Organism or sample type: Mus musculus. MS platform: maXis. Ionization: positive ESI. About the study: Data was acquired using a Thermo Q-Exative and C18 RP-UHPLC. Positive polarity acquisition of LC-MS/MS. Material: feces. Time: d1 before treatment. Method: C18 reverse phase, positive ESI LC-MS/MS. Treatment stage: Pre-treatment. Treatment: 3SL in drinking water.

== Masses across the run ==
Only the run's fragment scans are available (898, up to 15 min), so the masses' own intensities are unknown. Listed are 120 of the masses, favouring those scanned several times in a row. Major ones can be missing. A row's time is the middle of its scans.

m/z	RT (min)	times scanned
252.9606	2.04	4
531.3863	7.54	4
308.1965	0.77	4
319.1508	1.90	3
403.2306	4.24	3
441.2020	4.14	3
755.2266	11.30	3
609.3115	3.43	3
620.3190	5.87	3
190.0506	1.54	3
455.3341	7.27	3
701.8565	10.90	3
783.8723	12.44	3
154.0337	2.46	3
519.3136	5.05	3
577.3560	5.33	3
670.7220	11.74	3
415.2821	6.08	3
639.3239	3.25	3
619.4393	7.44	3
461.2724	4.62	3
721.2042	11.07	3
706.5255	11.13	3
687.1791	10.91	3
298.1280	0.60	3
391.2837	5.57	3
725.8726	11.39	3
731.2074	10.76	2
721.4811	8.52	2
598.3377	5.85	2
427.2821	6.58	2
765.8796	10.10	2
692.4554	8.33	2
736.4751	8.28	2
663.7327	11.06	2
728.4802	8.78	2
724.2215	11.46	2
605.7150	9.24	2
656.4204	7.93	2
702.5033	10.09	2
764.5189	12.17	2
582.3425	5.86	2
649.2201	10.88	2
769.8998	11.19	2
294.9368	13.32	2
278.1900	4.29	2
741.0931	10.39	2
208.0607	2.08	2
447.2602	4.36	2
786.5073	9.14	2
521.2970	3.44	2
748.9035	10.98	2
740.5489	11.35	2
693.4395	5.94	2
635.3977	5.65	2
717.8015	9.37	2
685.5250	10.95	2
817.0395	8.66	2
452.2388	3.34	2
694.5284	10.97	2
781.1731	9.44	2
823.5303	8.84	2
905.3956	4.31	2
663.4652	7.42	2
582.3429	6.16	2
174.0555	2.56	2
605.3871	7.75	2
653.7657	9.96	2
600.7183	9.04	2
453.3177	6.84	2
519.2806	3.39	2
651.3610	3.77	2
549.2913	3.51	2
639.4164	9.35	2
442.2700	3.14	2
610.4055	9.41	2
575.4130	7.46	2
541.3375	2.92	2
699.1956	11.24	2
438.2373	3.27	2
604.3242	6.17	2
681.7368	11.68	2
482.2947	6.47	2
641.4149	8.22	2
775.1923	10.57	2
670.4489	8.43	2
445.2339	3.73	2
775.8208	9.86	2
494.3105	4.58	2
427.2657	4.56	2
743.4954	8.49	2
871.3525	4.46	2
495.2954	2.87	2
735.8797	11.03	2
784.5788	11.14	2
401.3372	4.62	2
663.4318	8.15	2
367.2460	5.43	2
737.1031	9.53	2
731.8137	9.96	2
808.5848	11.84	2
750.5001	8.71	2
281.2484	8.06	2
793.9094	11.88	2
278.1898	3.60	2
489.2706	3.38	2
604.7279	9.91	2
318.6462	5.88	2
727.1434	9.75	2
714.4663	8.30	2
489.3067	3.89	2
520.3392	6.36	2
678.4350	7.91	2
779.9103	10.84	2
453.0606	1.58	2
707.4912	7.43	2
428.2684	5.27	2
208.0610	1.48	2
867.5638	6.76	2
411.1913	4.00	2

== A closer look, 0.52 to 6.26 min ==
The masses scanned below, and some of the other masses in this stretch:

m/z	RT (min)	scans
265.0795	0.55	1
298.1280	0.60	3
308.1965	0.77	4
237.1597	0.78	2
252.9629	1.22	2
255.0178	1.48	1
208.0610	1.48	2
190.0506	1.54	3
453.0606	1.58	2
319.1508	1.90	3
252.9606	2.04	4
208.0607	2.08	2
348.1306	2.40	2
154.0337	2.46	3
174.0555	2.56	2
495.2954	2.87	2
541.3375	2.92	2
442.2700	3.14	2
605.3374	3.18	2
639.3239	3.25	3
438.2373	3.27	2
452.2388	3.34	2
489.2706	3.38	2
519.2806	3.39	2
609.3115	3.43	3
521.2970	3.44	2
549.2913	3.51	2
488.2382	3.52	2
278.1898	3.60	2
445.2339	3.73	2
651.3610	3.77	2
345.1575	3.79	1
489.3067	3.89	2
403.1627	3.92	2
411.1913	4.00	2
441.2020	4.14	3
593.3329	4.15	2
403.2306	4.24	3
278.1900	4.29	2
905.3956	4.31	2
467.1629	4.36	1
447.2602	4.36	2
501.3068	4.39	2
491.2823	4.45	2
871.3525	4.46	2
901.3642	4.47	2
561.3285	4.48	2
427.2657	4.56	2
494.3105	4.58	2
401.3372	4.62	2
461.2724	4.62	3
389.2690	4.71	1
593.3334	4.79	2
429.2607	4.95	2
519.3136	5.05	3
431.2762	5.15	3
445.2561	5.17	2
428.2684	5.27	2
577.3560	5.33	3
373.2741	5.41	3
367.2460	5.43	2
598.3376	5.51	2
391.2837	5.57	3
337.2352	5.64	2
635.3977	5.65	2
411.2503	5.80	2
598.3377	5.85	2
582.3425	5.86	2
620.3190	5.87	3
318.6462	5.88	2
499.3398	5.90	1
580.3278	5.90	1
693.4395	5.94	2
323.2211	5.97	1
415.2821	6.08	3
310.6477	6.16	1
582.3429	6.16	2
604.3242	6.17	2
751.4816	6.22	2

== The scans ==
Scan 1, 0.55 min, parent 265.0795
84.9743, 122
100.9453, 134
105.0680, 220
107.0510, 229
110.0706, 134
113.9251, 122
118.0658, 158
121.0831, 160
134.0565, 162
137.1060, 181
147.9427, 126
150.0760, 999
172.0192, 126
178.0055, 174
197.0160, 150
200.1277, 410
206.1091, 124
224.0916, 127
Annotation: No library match. No confident formula. Precursor loses C5H8 to 197.0160.

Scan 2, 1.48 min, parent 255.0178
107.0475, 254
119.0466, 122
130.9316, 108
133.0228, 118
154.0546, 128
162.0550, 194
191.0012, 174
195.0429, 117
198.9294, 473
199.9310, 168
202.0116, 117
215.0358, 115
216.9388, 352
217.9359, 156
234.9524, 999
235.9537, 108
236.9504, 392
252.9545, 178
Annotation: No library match. No confident formula. Precursor loses CH2O2 + H2O to 191.0012.

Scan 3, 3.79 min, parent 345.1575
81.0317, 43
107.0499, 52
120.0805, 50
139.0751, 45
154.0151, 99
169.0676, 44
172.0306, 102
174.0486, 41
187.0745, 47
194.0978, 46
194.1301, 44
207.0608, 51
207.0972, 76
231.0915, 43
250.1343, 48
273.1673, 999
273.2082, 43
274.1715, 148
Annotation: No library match. No confident formula. Fragments with one fitting formula: 120.0805 C8H10N+, 107.0499 C7H7O+.

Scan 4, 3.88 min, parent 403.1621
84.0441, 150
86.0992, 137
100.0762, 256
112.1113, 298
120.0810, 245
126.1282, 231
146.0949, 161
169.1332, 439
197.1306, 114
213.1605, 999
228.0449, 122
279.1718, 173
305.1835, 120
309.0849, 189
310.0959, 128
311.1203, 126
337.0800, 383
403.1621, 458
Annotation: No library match. No confident formula. Precursor loses H3PO4 to 305.1835. Fragments with one fitting formula: 126.1282 C8H16N+, 120.0810 C8H10N+, 112.1113 C7H14N+, 100.0762 C5H10NO+, 84.0441 C4H6NO+. Commonly read as 120.0810 (phenylalanine immonium), 84.0441 (glutamate or glutamine fragment), though other structures fit.

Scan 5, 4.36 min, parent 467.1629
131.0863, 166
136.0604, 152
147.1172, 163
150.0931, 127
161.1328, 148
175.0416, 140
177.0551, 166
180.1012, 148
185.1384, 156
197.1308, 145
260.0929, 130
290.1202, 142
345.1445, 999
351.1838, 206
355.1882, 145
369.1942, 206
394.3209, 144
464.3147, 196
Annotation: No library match. No confident formula. Fragments with one fitting formula: 161.1328 C12H17+, 147.1172 C11H15+, 131.0863 C10H11+.

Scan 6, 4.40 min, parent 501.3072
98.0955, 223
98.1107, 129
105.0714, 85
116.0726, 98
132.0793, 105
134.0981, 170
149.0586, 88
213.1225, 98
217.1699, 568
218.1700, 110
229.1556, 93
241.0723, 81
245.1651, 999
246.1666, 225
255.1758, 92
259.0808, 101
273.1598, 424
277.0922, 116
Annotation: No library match. No confident formula. Fragments with one fitting formula: 98.0955 C6H12N+.

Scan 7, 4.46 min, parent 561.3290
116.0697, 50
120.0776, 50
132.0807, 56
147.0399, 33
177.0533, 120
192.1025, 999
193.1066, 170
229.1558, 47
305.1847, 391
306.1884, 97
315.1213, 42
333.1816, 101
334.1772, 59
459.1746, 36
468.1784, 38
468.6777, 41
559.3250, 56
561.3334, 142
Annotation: Likely formula C29H44N4O7 ([M+H]+, ion C29H45N4O7+). Estimated probability 0.89.
Peaks: 116.0697 = C5H10NO2+ | 132.0807 = C9H10N+ | 177.0533 = C10H9O3+ | 192.1025 = C11H14NO2+ | 229.1558 = C11H21N2O3+ | 305.1847 = C17H25N2O3+ | 315.1213 = C18H19O5+ | 333.1816 = C18H25N2O4+ | 334.1772 = C17H24N3O4+ | 561.3334 = C29H45N4O7+ (precursor)

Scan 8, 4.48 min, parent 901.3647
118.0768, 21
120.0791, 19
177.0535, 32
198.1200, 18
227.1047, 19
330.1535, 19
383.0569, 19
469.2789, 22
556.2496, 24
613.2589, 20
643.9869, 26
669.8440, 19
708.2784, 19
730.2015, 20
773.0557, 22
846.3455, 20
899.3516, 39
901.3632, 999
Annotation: Ion formula probably C48H54N4NaO12+. Another ion of the same compound would help confirm this. Estimated probability 0.71.
Peaks: 120.0791 = C6H11NNa+ | 177.0535 = C10H9O3+ | 198.1200 = C7H17N3NaO2+ | 730.2015 = C38H33N3NaO11+ | 846.3455 = C47H53NNaO12+ (CHN3 lost) | 901.3632 = C48H54N4NaO12+ (precursor)

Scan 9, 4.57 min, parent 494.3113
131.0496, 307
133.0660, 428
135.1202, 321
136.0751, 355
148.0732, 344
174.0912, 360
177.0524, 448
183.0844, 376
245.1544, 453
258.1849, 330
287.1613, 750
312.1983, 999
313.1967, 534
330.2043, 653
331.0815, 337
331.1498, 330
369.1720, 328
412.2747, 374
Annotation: Ion formula probably C27H44NO7+. A better scan would help confirm this.

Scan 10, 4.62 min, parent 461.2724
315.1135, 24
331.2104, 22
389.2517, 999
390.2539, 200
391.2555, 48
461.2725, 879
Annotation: Likely formula C21H42O9 ([M+Na]+, ion C21H42NaO9+). Estimated probability 0.78.
Chance of each structure for C21H42O9 [M+Na]+: 0.24 CC(O)COC(C)COC(C)COC(C)COC(C)COC(C)COCCC(=O)O | 0.11 CC(O)COC(C)COC(C)COC(C)COC(C)COC(C)COC(C)C(=O)O (in silico) | 0.65 something else

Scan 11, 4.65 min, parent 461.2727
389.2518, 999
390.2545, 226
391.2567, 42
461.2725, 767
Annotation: Likely formula C21H42O9 ([M+Na]+, ion C21H42NaO9+). Estimated probability 0.78.
Chance of each structure for C21H42O9 [M+Na]+: 0.24 CC(O)COC(C)COC(C)COC(C)COC(C)COC(C)COCCC(=O)O | 0.11 CC(O)COC(C)COC(C)COC(C)COC(C)COC(C)COC(C)C(=O)O (in silico) | 0.65 something else

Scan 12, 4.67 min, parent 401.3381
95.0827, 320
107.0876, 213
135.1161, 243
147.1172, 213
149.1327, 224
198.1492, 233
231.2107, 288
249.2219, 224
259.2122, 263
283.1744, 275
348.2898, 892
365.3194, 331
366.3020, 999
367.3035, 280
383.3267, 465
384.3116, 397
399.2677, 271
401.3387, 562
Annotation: Ion formula probably C22H45N2O4+.

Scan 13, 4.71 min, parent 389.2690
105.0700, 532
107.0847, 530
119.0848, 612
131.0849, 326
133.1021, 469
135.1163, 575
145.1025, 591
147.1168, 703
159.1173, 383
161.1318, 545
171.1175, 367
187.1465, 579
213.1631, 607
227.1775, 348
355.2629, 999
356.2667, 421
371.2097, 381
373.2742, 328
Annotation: Ion formula C24H37O4+; adduct and structure open. Estimated probability 1.00. Likely class: Steroids and steroid derivatives.
Peaks: 105.0700 = C8H9+ | 107.0847 = C8H11+ | 119.0848 = C9H11+ | 131.0849 = C10H11+ | 133.1021 = C10H13+ | 135.1163 = C10H15+ | 147.1168 = C11H15+ | 159.1173 = C12H15+ | 161.1318 = C12H17+ | 171.1175 = C13H15+ | 187.1465 = C14H19+ | 213.1631 = C16H21+ | 227.1775 = C17H23+

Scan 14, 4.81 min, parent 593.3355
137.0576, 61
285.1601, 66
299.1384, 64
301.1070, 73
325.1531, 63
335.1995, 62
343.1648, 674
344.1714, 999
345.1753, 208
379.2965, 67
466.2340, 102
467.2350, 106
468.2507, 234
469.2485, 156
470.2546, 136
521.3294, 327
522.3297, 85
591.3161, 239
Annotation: Likely formula C33H44N4O6 ([M+H]+, ion C33H45N4O6+). A better scan would help confirm this. Estimated probability 0.82.
Chance of each structure for C33H44N4O6 [M+H]+: 0.10 CCC1=C(C)C(=O)NC1CC1=NC(=Cc2[nH]c(CC3NC(=O)C(CC)C3C)c(C)c2CCC(=O)O)C(CCC(=O)O)=C1C (in silico) | 0.03 CCC=C(C)C(Cc1[nH]c(C=C2N=C(CC3NC(=O)C(C)=C3CC)C(C)=C2CCC(=O)O)c(CCC(=O)O)c1C)NC=O | 0.87 something else
Peaks: 285.1601 = C17H21N2O2+ | 299.1384 = C17H19N2O3+ | 325.1531 = C19H21N2O3+ | 335.1995 = C23H27O2+ | 343.1648 = C19H23N2O4+ | 467.2350 = C30H31N2O3+ | 469.2485 = C30H33N2O3+ | 470.2546 = C27H36NO6+ | 522.3297 = C31H44N3O4+ (C2HNO2 lost)

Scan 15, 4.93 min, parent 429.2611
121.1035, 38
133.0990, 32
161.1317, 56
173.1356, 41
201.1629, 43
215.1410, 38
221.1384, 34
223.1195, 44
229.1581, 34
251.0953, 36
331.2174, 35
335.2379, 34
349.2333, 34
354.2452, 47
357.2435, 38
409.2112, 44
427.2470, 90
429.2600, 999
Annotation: Ion formula probably C24H38NaO5+. A better scan would help confirm this.

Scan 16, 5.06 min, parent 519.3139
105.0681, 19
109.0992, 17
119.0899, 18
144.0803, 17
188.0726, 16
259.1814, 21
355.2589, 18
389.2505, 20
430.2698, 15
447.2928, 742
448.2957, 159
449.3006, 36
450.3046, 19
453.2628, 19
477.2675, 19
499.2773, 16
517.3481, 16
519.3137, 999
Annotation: Likely formula C24H48O10 ([M+Na]+, ion C24H48NaO10+). Estimated probability 0.80.
Chance of each structure for C24H48O10 [M+Na]+: 0.22 CC(O)COC(C)COC(C)COC(C)COC(C)COC(C)COC(C)COCCC(=O)O | 0.04 CC(O)COC(C)COC(C)COC(C)COC(C)COC(C)COC(C)COC(C)C(=O)O (in silico) | 0.03 CCCCCCCOCCOCCOCCOCCOCCOCCOCCOCCC(=O)O | 0.03 CC(CO)OCC(C)OCC(C)OCC(C)OCC(C)OCC(C)OCC(C)OCCC(=O)O (in silico) | 0.68 something else

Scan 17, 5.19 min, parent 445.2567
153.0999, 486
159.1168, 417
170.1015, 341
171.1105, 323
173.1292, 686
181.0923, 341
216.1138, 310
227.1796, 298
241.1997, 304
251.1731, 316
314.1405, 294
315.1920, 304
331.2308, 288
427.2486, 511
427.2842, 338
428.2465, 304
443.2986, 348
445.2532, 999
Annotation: Ion formula probably C24H38NaO6+. A better scan would help confirm this.

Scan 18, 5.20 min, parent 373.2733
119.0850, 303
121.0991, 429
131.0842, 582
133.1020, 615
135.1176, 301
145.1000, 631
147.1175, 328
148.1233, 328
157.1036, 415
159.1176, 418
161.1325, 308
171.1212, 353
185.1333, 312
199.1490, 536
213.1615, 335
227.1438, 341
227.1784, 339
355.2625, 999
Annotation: Likely formula C24H40O5 ([M+H-2H2O]+, ion C24H37O3+). Estimated probability 0.83.
Chance of each structure: 0.11 3a,7k-chenodeoxy-cholic-acid, CC(CCC(=O)O)C1CCC2C3C(=O)CC4CC(O)CCC4(C)C3CCC12C as [M+H-H2O]+ | 0.04 cholic acid, CC(CCC(=O)O)C1CCC2C3C(O)CC4CC(O)CCC4(C)C3CC(O)C12C as [M+H-2H2O]+ | 0.03 CC(CCC(=O)O)C1CCC2C3CC(=O)C4CC(O)CCC4(C)C3CCC12C as [M+H-H2O]+ | 0.82 something else
Peaks: 119.0850 = C9H11+ | 131.0842 = C10H11+ | 133.1020 = C10H13+ | 135.1176 = C10H15+ | 145.1000 = C11H13+ | 147.1175 = C11H15+ | 159.1176 = C12H15+ | 161.1325 = C12H17+ | 185.1333 = C14H17+ | 199.1490 = C15H19+ | 227.1438 = C16H19O+ | 227.1784 = C17H23+ | 355.2625 = C24H35O2+ (H2O lost)

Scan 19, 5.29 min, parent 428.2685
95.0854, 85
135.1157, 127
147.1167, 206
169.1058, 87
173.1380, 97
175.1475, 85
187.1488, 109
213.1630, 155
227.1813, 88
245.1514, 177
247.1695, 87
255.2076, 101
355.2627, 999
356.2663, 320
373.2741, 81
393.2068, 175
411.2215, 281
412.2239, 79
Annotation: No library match. No confident formula. Fragments with one fitting formula: 173.1380 C7H17N4O+, 147.1167 C11H15+, 95.0854 C7H11+.

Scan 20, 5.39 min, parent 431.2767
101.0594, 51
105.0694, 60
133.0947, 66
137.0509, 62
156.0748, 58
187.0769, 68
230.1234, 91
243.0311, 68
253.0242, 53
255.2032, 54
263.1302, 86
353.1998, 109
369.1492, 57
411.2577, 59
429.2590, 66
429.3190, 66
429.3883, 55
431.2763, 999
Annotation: Ion formula probably C24H40NaO5+. A better scan would help confirm this.

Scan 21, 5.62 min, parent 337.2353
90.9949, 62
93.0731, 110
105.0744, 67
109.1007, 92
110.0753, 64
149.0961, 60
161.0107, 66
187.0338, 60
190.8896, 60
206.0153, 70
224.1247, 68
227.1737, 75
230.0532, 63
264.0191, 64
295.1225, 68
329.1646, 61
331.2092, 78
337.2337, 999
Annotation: Ion formula probably C20H33O4+. A better scan would help confirm this.

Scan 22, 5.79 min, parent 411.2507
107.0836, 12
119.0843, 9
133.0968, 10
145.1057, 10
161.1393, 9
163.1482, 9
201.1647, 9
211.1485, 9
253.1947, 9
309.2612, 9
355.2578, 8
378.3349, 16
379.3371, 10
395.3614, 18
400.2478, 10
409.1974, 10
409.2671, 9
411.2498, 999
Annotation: Ion formula probably C24H36NaO4+.

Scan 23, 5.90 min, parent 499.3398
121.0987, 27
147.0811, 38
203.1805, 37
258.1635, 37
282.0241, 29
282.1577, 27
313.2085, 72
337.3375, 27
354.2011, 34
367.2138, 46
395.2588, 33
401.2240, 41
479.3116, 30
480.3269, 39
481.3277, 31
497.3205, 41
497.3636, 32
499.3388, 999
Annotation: Ion formula probably C29H48NaO5+. A better scan would help confirm this.

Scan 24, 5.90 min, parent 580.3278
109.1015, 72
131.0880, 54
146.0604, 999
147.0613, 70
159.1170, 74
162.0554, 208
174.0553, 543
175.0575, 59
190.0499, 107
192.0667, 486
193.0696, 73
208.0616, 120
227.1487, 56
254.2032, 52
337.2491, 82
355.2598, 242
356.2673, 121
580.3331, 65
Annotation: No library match. Formula candidates: C29H51NNaO7S+, score 0.20. Fragments with one fitting formula: 159.1170 C12H15+, 109.1015 C8H13+.

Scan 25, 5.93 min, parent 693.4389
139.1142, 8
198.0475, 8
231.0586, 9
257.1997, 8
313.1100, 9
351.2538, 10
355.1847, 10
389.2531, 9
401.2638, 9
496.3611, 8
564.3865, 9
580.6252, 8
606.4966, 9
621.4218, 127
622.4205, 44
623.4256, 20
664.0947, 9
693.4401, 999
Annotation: Ion formula probably C33H66NaO13+. Another ion of the same compound would help confirm this. Estimated probability 0.73.
Peaks: 313.1100 = C11H21O10+ | 351.2538 = C21H35O4+ | 693.4401 = C33H66NaO13+ (precursor)

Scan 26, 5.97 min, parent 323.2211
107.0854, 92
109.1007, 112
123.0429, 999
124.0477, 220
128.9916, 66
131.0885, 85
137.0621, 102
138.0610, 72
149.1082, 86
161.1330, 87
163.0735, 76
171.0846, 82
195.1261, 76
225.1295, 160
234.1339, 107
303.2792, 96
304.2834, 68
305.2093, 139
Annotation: Likely formula C19H30O4 ([M+H]+, ion C19H31O4+). Estimated probability 0.78.
Chance of each structure for C19H30O4 [M+H]+: 0.15 1-(3,5-dihydroxyphenyl)-12-hydroxytridecan-2-one, CC(O)CCCCCCCCCC(=O)Cc1cc(O)cc(O)c1 | 0.04 13-(3,5-dihydroxyphenyl)-12-hydroxytridecan-6-one, CCCCCC(=O)CCCCCC(O)Cc1cc(O)cc(O)c1 | 0.81 something else
Peaks: 107.0854 = C8H11+ | 109.1007 = C8H13+ | 123.0429 = C7H7O2+ | 161.1330 = C12H17+ | 305.2093 = C19H29O3+ (H2O lost)

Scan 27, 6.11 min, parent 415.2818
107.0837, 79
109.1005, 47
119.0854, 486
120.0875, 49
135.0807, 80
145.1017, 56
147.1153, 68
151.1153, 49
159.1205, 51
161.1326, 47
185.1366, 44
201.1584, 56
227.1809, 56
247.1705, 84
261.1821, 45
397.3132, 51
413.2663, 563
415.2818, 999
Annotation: Likely formula C24H40O4 ([M+Na]+, ion C24H40NaO4+). Estimated probability 0.95.
Chance of each structure for C24H40O4 [M+Na]+: 0.07 CC(CCC(=O)O)C1CCC2C3CCC4CC(O)CCC4(C)C3C(O)CC12C | 0.06 Isodeoxycholic acid, CC(CCC(=O)O)C1CCC2C3C(O)CC4CCCCC4(C)C3CC(O)C12C | 0.06 Deoxycholic acid, CC(CCC(=O)O)C1CCC2C3CCC4CC(O)CCC4(C)C3CC(O)C12C | 0.04 CC(CCC(=O)O)C1CC(O)C2C3CCC4CC(O)CCC4(C)C3CCC12C | 0.04 Avideoxycholic acid, CC(CCC(=O)O)C1C(O)CC2C3CCC4CC(O)CCC4(C)C3CCC21C | 0.73 something else
Peaks: 109.1005 = C8H13+ | 119.0854 = C9H11+ | 135.0807 = C9H11O+ | 145.1017 = C11H13+ | 161.1326 = C12H17+ | 227.1809 = C17H23+ | 247.1705 = C16H23O2+ | 261.1821 = C15H26NaO2+ | 415.2818 = C24H40NaO4+ (precursor)

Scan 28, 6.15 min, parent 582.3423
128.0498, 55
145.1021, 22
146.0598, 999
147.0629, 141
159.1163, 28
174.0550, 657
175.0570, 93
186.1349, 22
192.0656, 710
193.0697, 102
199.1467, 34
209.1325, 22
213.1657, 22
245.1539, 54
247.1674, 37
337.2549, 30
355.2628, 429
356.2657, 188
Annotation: Likely formula C34H47NO7 ([M+H]+, ion C34H48NO7+). A better scan would help confirm this. Estimated probability 0.91.
Chance of each structure for C34H47NO7 [M+H]+: 0.15 CC(CCC(=O)O)C1CCC2C3C(O)CC4CC(OC(=O)CC5C(=O)Nc6ccccc65)CCC4(C)C3CC(O)C12C (in silico) | 0.85 something else
Peaks: 128.0498 = C9H6N+ | 146.0598 = C9H8NO+ | 174.0550 = C10H8NO2+ | 192.0656 = C10H10NO3+ | 245.1539 = C16H21O2+ | 355.2628 = C24H35O2+

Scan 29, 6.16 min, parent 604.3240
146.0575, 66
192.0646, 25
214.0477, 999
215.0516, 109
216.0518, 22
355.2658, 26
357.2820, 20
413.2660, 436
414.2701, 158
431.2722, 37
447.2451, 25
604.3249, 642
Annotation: Comes out with scan 28, and together they fit one molecule, C34H47NO7, as [M+H]+ there and [M+Na]+ here. The ion is then C34H47NNaO7+.
Chance of each structure for C34H47NO7 [M+Na]+: 0.23 CC(CCC(=O)O)C1CCC2C3C(O)CC4CC(OC(=O)CC5C(=O)Nc6ccccc65)CCC4(C)C3CC(O)C12C (in silico) | 0.77 something else
Peaks: 146.0575 = C7H9NNaO+ | 604.3249 = C34H47NNaO7+ (precursor)

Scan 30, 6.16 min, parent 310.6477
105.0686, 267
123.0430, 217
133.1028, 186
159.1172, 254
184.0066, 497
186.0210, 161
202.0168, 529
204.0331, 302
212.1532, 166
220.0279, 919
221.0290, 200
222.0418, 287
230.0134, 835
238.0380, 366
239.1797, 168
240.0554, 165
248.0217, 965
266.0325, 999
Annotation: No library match. No confident formula.

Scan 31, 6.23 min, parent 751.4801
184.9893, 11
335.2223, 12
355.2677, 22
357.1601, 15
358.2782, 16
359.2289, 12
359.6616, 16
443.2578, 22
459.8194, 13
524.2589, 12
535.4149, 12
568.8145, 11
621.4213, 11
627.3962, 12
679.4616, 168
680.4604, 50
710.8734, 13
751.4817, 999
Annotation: Ion formula probably C36H72NaO14+. Another ion of the same compound would help confirm this. Estimated probability 0.78.
Peaks: 335.2223 = C20H31O4+ | 443.2578 = C21H40NaO8+ | 535.4149 = C29H59O8+ | 627.3962 = C30H59O13+ | 751.4817 = C36H72NaO14+ (precursor)

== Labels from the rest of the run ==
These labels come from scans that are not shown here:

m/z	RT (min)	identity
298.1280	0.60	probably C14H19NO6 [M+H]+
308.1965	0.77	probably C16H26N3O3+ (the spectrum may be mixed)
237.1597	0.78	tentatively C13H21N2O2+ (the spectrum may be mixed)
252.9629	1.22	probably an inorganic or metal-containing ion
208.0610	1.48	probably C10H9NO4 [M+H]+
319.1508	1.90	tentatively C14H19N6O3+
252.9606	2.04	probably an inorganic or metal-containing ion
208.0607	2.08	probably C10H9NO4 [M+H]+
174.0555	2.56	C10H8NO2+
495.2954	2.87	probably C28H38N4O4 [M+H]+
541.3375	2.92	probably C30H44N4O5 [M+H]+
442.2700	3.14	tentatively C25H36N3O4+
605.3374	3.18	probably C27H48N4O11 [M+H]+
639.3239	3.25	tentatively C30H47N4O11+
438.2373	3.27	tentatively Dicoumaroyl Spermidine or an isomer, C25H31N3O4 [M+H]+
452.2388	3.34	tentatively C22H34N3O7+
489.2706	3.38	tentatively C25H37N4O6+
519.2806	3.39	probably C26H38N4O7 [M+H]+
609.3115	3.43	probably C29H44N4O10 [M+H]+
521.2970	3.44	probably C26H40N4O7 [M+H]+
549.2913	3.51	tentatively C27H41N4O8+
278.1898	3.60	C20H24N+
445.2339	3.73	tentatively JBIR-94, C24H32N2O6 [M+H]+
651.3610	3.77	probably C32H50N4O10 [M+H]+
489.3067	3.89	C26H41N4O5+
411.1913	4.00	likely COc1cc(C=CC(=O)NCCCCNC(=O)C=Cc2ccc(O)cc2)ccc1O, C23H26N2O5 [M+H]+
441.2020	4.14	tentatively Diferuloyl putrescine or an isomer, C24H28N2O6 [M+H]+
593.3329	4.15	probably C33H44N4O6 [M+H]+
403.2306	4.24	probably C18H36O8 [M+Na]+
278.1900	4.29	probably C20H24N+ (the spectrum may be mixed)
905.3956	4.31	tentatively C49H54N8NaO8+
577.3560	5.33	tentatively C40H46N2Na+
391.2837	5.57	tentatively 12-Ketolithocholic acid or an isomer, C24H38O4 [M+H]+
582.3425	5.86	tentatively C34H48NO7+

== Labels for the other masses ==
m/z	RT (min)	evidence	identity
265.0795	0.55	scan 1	unlabelled
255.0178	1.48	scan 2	unlabelled
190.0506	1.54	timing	probably [M+H-H2O]+ of the molecule that gives 208.0610 (C10H9NO4)
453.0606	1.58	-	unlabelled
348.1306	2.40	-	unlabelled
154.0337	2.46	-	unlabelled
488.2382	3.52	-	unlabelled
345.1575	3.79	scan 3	unlabelled
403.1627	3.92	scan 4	unlabelled
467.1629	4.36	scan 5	unlabelled
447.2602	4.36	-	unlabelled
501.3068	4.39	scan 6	unlabelled
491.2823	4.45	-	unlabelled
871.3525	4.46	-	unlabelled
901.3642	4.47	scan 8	tentatively C48H54N4NaO12+
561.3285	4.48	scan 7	probably C29H44N4O7 [M+H]+
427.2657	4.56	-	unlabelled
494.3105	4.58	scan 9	tentatively C27H44NO7+
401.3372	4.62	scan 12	tentatively C22H45N2O4+
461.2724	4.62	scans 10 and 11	probably C21H42O9 [M+Na]+
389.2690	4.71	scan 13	C24H37O4+
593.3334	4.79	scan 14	probably C33H44N4O6 [M+H]+
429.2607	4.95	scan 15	tentatively C24H38NaO5+
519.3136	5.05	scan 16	probably C24H48O10 [M+Na]+
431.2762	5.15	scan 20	tentatively C24H40NaO5+
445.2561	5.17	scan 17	tentatively C24H38NaO6+
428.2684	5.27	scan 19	unlabelled
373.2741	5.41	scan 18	probably C24H40O5 [M+H-2H2O]+
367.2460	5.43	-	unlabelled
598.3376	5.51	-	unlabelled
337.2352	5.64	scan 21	tentatively C20H33O4+
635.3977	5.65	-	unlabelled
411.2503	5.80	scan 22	tentatively C24H36NaO4+
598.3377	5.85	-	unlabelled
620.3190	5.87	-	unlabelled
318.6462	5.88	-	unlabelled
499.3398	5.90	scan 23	tentatively C29H48NaO5+
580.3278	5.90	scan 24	unlabelled
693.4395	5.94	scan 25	tentatively C33H66NaO13+
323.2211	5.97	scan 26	probably C19H30O4 [M+H]+
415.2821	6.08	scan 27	probably C24H40O4 [M+Na]+
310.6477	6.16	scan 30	unlabelled
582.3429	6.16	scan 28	probably C34H47NO7 [M+H]+
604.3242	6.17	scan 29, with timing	probably [M+Na]+ of the molecule that gives 582.3429 (C34H47NO7)
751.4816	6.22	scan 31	tentatively C36H72NaO14+

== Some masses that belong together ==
- At 1.48 min, 2 masses probably come from one molecule, C10H9NO4: 208.0610 [M+H]+ and 190.0506 [M+H-H2O]+.
- At 6.16 min, 2 masses probably come from one molecule, C34H47NO7: 582.3429 [M+H]+ and 604.3242 [M+Na]+.